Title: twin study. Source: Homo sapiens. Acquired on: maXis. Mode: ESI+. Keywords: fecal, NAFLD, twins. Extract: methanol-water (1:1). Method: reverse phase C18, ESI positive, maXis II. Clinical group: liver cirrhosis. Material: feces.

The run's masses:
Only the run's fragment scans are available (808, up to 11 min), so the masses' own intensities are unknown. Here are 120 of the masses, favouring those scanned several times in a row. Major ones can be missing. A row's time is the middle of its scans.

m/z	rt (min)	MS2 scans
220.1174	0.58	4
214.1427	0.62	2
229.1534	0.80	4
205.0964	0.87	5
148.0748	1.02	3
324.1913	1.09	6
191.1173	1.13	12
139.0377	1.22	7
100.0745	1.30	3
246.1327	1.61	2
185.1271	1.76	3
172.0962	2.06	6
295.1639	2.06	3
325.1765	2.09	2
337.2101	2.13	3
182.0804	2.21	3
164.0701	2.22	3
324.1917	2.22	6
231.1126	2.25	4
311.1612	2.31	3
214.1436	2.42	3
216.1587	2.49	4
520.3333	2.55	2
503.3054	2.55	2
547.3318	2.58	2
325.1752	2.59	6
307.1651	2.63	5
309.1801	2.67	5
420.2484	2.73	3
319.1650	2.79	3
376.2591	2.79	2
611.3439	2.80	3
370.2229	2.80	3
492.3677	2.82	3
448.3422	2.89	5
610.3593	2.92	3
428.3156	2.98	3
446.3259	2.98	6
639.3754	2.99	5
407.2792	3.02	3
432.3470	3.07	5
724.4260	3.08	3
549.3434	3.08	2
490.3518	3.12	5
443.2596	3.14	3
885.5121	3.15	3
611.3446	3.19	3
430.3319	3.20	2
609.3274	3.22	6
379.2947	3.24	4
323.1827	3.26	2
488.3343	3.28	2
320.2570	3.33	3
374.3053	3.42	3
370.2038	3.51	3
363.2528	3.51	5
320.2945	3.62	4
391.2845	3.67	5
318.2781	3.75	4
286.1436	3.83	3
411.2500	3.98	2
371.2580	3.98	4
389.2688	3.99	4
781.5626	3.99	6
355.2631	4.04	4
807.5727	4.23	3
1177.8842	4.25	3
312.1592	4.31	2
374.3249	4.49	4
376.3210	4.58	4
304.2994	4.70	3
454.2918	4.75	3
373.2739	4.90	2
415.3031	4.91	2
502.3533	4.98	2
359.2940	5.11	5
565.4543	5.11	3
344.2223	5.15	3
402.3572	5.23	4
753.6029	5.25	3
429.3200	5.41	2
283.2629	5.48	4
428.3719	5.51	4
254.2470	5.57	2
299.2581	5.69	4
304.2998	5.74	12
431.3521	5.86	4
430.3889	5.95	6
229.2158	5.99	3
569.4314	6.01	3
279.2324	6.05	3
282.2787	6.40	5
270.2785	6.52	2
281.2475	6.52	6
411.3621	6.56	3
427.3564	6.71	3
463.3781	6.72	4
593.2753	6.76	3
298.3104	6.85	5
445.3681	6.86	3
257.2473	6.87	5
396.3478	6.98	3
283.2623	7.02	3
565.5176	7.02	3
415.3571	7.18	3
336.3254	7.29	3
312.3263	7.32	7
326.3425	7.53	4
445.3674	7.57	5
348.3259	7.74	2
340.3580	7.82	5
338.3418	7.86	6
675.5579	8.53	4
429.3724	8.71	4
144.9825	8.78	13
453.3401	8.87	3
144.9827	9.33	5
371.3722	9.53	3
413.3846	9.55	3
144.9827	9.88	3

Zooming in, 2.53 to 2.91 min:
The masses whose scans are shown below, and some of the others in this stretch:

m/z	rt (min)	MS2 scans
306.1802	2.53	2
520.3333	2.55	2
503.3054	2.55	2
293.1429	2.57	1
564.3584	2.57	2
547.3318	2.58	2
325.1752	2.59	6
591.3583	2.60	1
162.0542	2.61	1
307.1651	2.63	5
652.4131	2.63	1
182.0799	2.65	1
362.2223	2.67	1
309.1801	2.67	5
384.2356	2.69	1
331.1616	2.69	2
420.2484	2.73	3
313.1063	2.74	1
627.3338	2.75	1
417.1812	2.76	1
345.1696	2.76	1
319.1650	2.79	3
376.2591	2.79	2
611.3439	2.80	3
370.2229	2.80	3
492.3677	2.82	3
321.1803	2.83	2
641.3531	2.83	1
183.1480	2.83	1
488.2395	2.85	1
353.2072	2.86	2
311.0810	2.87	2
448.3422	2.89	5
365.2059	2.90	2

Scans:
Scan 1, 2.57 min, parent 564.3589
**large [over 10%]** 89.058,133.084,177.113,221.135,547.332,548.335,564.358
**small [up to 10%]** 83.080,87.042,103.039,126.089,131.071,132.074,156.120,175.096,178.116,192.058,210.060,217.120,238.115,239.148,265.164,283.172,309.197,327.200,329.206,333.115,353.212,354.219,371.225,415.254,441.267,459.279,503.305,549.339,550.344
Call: Composition C24H54NO13+; not identified further.
Peak assignments:
564.358 = C24H54NO13+ precursor
547.332 = C24H51O13+ loss of NH3
503.305 = C22H47O12+ loss of C2H7NO
459.279 = C20H43O11+
327.200 = C14H31O8+
265.164 = C12H25O6+
221.135 = C10H21O5+
217.120 = C14H17O2+
175.096 = C8H15O4+
133.084 = C6H13O3+
103.039 = C4H7O3+

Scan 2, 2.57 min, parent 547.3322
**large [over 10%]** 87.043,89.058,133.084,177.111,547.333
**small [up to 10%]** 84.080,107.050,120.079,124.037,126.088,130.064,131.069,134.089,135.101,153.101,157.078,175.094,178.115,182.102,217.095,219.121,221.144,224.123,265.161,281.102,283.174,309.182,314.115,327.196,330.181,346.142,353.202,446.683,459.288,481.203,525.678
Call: Composition C24H51O13+; not identified further. Class: Organooxygen compounds.
Peak assignments:
547.333 = C24H51O13+ precursor
283.174 = C12H27O7+
177.111 = C8H17O4+
133.084 = C6H13O3+
89.058 = C4H9O2+
87.043 = C4H7O2+

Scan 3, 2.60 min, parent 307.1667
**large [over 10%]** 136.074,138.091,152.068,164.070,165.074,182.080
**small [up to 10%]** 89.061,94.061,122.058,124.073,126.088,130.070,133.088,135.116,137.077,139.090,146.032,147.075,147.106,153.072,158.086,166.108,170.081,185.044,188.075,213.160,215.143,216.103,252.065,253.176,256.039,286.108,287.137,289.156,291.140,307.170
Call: Composition C16H23N2O4+; not identified further.
Peak assignments:
182.080 = C9H12NO3+
170.081 = C8H12NO3+
164.070 = C9H10NO2+
138.091 = C8H12NO+
136.074 = C8H10NO+

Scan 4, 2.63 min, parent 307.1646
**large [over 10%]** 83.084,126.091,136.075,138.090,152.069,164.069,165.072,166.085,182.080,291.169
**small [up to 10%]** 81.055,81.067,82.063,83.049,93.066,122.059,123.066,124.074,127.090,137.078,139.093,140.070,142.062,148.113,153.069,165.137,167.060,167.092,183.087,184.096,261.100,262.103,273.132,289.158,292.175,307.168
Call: Composition C16H23N2O4+; not identified further.
Peak assignments:
184.096 = C9H14NO3+
182.080 = C9H12NO3+
166.085 = C9H12NO2+
164.069 = C9H10NO2+
152.069 = C8H10NO2+
138.090 = C8H12NO+
136.075 = C8H10NO+
126.091 = C7H12NO+
124.074 = C7H10NO+
122.059 = C7H8NO+
83.084 = C6H11+

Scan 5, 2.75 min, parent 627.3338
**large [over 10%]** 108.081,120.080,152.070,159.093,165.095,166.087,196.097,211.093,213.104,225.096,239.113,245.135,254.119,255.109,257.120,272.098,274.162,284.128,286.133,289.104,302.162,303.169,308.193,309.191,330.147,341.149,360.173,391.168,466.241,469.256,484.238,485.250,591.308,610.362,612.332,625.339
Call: Losses from the precursor: 2 H2O to 591.308. Low-mass fragments fit 108.081 C7H10N+.

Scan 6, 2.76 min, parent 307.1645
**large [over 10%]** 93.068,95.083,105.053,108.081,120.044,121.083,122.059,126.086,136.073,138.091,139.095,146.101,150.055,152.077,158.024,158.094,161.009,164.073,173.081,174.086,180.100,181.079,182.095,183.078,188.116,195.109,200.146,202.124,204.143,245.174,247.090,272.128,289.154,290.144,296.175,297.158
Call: Likely formula C16H22N2O4 ([M+H]+, ion C16H23N2O4+).
Peak assignments:
289.154 = C16H21N2O3+ loss of H2O
272.128 = C16H18NO3+ loss of H2O + NH3
183.078 = C13H11O+
182.095 = C13H12N+
180.100 = C10H14NO2+
173.081 = C8H13O4+
150.055 = C8H8NO2+
138.091 = C8H12NO+
122.059 = C7H8NO+
120.044 = C7H6NO+
108.081 = C7H10N+
105.053 = C4H9O3+

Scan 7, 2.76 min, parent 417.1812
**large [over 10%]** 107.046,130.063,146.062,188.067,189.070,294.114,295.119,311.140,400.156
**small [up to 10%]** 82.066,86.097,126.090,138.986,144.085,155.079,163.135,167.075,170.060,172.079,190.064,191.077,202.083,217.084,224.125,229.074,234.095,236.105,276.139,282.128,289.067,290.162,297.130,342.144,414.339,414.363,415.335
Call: Likely formula C25H24N2O4 ([M+H]+, ion C25H25N2O4+).
Peak assignments:
342.144 = C23H20NO2+ loss of C2H5NO2
311.140 = C23H19O+
282.128 = C21H16N+
236.105 = C16H14NO+
229.074 = C16H9N2+
217.084 = C13H13O3+
170.060 = C11H8NO+
126.090 = C7H12NO+

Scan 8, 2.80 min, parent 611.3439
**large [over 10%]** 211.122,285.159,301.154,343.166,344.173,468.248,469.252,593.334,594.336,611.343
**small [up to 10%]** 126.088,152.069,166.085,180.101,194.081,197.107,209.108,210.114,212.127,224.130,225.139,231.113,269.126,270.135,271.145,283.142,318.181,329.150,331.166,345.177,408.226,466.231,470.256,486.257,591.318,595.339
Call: Likely formula C33H46N4O7 ([M+H]+, ion C33H47N4O7+).
Peak assignments:
611.343 = C33H47N4O7+ precursor
593.334 = C33H45N4O6+ loss of H2O
344.173 = C22H22N3O+
285.159 = C17H21N2O2+
211.122 = C14H15N2+

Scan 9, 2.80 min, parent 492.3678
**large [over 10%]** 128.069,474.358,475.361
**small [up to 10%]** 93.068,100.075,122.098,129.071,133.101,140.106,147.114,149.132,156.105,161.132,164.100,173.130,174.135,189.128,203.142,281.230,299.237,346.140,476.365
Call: Likely formula C29H49NO5 ([M+H]+, ion C29H50NO5+).
Peak assignments:
474.358 = C29H48NO4+ loss of H2O
128.069 = C6H10NO2+

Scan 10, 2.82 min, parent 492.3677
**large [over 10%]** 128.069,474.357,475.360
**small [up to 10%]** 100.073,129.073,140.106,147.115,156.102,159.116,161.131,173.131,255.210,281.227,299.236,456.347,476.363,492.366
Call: Likely formula C29H49NO5 ([M+H]+, ion C29H50NO5+).
Peak assignments:
492.366 = C29H50NO5+ precursor
474.357 = C29H48NO4+ loss of H2O
128.069 = C6H10NO2+

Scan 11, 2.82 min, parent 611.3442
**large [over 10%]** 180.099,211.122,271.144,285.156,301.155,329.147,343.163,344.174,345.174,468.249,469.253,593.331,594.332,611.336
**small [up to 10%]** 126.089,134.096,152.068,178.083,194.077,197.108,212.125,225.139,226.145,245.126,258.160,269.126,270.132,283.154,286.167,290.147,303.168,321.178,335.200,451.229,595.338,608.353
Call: Likely formula C33H46N4O7 ([M+H]+, ion C33H47N4O7+).
Peak assignments:
611.336 = C33H47N4O7+ precursor
593.331 = C33H45N4O6+ loss of H2O
345.174 = C14H25N4O6+
344.174 = C22H22N3O+
343.163 = C19H23N2O4+
335.200 = C23H27O2+
329.147 = C18H21N2O4+
303.168 = C17H23N2O3+
290.147 = C15H20N3O3+
271.144 = C16H19N2O2+
270.132 = C13H20NO5+
269.126 = C16H17N2O2+
258.160 = C15H20N3O+
245.126 = C14H17N2O2+
225.139 = C15H17N2+
211.122 = C14H15N2+
197.108 = C13H13N2+
194.077 = C5H12N3O5+
134.096 = C9H12N+

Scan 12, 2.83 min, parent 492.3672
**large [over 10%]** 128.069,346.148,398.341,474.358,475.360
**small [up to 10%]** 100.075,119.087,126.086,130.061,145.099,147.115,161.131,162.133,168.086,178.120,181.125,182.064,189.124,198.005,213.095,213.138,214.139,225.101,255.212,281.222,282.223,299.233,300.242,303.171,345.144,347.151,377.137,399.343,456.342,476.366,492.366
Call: Likely formula C29H49NO5 ([M+H]+, ion C29H50NO5+).
Peak assignments:
492.366 = C29H50NO5+ precursor
474.358 = C29H48NO4+ loss of H2O
398.341 = C27H44NO+ loss of C2H6O4
128.069 = C6H10NO2+
100.075 = C5H10NO+

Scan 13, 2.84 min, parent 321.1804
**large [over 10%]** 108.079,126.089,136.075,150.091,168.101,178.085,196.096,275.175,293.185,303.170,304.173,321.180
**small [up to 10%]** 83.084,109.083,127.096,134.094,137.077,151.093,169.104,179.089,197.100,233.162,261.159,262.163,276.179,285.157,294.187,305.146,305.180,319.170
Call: Composition C17H25N2O4+; not identified further.
Peak assignments:
321.180 = C17H25N2O4+ precursor
303.170 = C17H23N2O3+ loss of H2O
293.185 = C16H25N2O3+ loss of CO
275.175 = C16H23N2O2+ loss of CH2O2
196.096 = C10H14NO3+
178.085 = C10H12NO2+
168.101 = C9H14NO2+
150.091 = C9H12NO+
136.075 = C8H10NO+
126.089 = C7H12NO+
108.079 = C7H10N+
83.084 = C6H11+

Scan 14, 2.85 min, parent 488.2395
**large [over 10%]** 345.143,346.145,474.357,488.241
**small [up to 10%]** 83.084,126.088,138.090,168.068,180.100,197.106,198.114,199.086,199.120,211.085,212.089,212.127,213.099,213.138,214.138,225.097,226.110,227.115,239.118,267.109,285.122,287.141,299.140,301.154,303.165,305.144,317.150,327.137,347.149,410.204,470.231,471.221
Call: Composition C25H34N3O7+; not identified further.
Peak assignments:
488.241 = C25H34N3O7+ precursor
345.143 = C18H21N2O5+
285.122 = C16H17N2O3+
239.118 = C15H15N2O+
227.115 = C14H15N2O+
213.099 = C13H13N2O+

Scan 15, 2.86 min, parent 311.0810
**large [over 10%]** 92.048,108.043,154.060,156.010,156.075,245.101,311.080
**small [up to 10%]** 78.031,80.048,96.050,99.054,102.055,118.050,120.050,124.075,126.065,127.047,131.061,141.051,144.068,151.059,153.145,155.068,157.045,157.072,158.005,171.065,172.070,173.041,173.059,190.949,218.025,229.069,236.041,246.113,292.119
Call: Formula C12H14N4O4S, ion [M+H]+. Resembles Sulfadimethoxine (COc1cc(NS(=O)(=O)c2ccc(N)cc2)nc(OC)n1) but not peak for peak; possibly an isomer. The spectrum does not separate it from Sulfadoxine (COc1ncnc(NS(=O)(=O)c2ccc(N)cc2)c1OC).
Peak assignments:
311.080 = C12H15N4O4S+ precursor
245.101 = C12H13N4O2+ loss of H2O2S
218.025 = C11H8NO2S+ loss of CH7N3O2
156.075 = C6H10N3O2+
156.010 = C6H6NO2S+
154.060 = C6H8N3O2+
126.065 = C5H8N3O+
108.043 = C6H6NO+
92.048 = C6H6N+
80.048 = C5H6N+

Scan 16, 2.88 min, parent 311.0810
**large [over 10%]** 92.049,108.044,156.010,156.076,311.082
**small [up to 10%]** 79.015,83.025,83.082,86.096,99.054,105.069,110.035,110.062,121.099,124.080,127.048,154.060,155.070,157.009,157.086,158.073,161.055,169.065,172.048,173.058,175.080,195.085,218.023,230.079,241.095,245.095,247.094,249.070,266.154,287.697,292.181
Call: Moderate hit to Sulfadimethoxine, O=S(=O)(Nc1cc(OC)nc(OC)n1)c1ccc(N)cc1; C12H14N4O4S as [M+H]+. The formula is firmer than the structure. The spectrum does not separate it from Sulfadoxine (COc1ncnc(NS(=O)(=O)c2ccc(N)cc2)c1OC).
Peak assignments:
311.082 = C12H15N4O4S+ precursor
218.023 = C6H8N3O4S+ loss of C6H7N
156.076 = C6H10N3O2+
156.010 = C6H6NO2S+
155.070 = C8H11O3+
154.060 = C6H8N3O2+
108.044 = C6H6NO+
92.049 = C6H6N+

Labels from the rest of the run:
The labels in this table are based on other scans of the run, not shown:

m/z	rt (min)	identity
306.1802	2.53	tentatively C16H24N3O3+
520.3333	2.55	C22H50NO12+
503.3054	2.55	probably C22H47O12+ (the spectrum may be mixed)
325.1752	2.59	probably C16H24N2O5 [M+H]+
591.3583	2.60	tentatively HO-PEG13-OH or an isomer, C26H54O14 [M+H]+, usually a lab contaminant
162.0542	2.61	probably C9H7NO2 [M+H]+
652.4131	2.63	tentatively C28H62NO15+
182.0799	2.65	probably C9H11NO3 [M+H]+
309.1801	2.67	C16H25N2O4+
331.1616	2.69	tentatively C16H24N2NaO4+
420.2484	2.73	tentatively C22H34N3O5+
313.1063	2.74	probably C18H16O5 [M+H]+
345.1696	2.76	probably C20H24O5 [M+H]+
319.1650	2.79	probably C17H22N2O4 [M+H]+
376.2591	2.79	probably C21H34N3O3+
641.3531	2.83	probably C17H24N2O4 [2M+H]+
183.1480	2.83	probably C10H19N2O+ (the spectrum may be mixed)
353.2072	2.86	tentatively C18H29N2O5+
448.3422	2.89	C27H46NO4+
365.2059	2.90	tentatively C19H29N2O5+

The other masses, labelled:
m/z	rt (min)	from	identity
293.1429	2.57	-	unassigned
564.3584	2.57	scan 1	C24H54NO13+
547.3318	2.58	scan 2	C24H51O13+
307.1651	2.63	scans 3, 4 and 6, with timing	probably [M+H-H2O]+ of the molecule that gives 325.1752 (C16H24N2O5)
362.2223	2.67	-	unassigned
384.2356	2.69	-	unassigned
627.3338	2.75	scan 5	unassigned
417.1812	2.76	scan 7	probably C25H24N2O4 [M+H]+
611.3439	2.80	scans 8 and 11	probably C33H46N4O7 [M+H]+
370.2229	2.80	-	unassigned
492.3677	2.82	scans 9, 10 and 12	probably C29H49NO5 [M+H]+
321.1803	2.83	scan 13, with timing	probably [M+H]+ of the molecule that gives 641.3531 (C17H24N2O4)
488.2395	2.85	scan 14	C25H34N3O7+
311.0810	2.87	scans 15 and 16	tentatively Sulfadimethoxine or an isomer, C12H14N4O4S [M+H]+, often an added standard

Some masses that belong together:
- At 2.59 min, 2 masses probably come from one molecule, C16H24N2O5: 325.1752 [M+H]+ and 307.1651 [M+H-H2O]+.
- At 2.83 min, 2 masses probably come from one molecule, C17H24N2O4: 641.3531 [2M+H]+ and 321.1803 [M+H]+.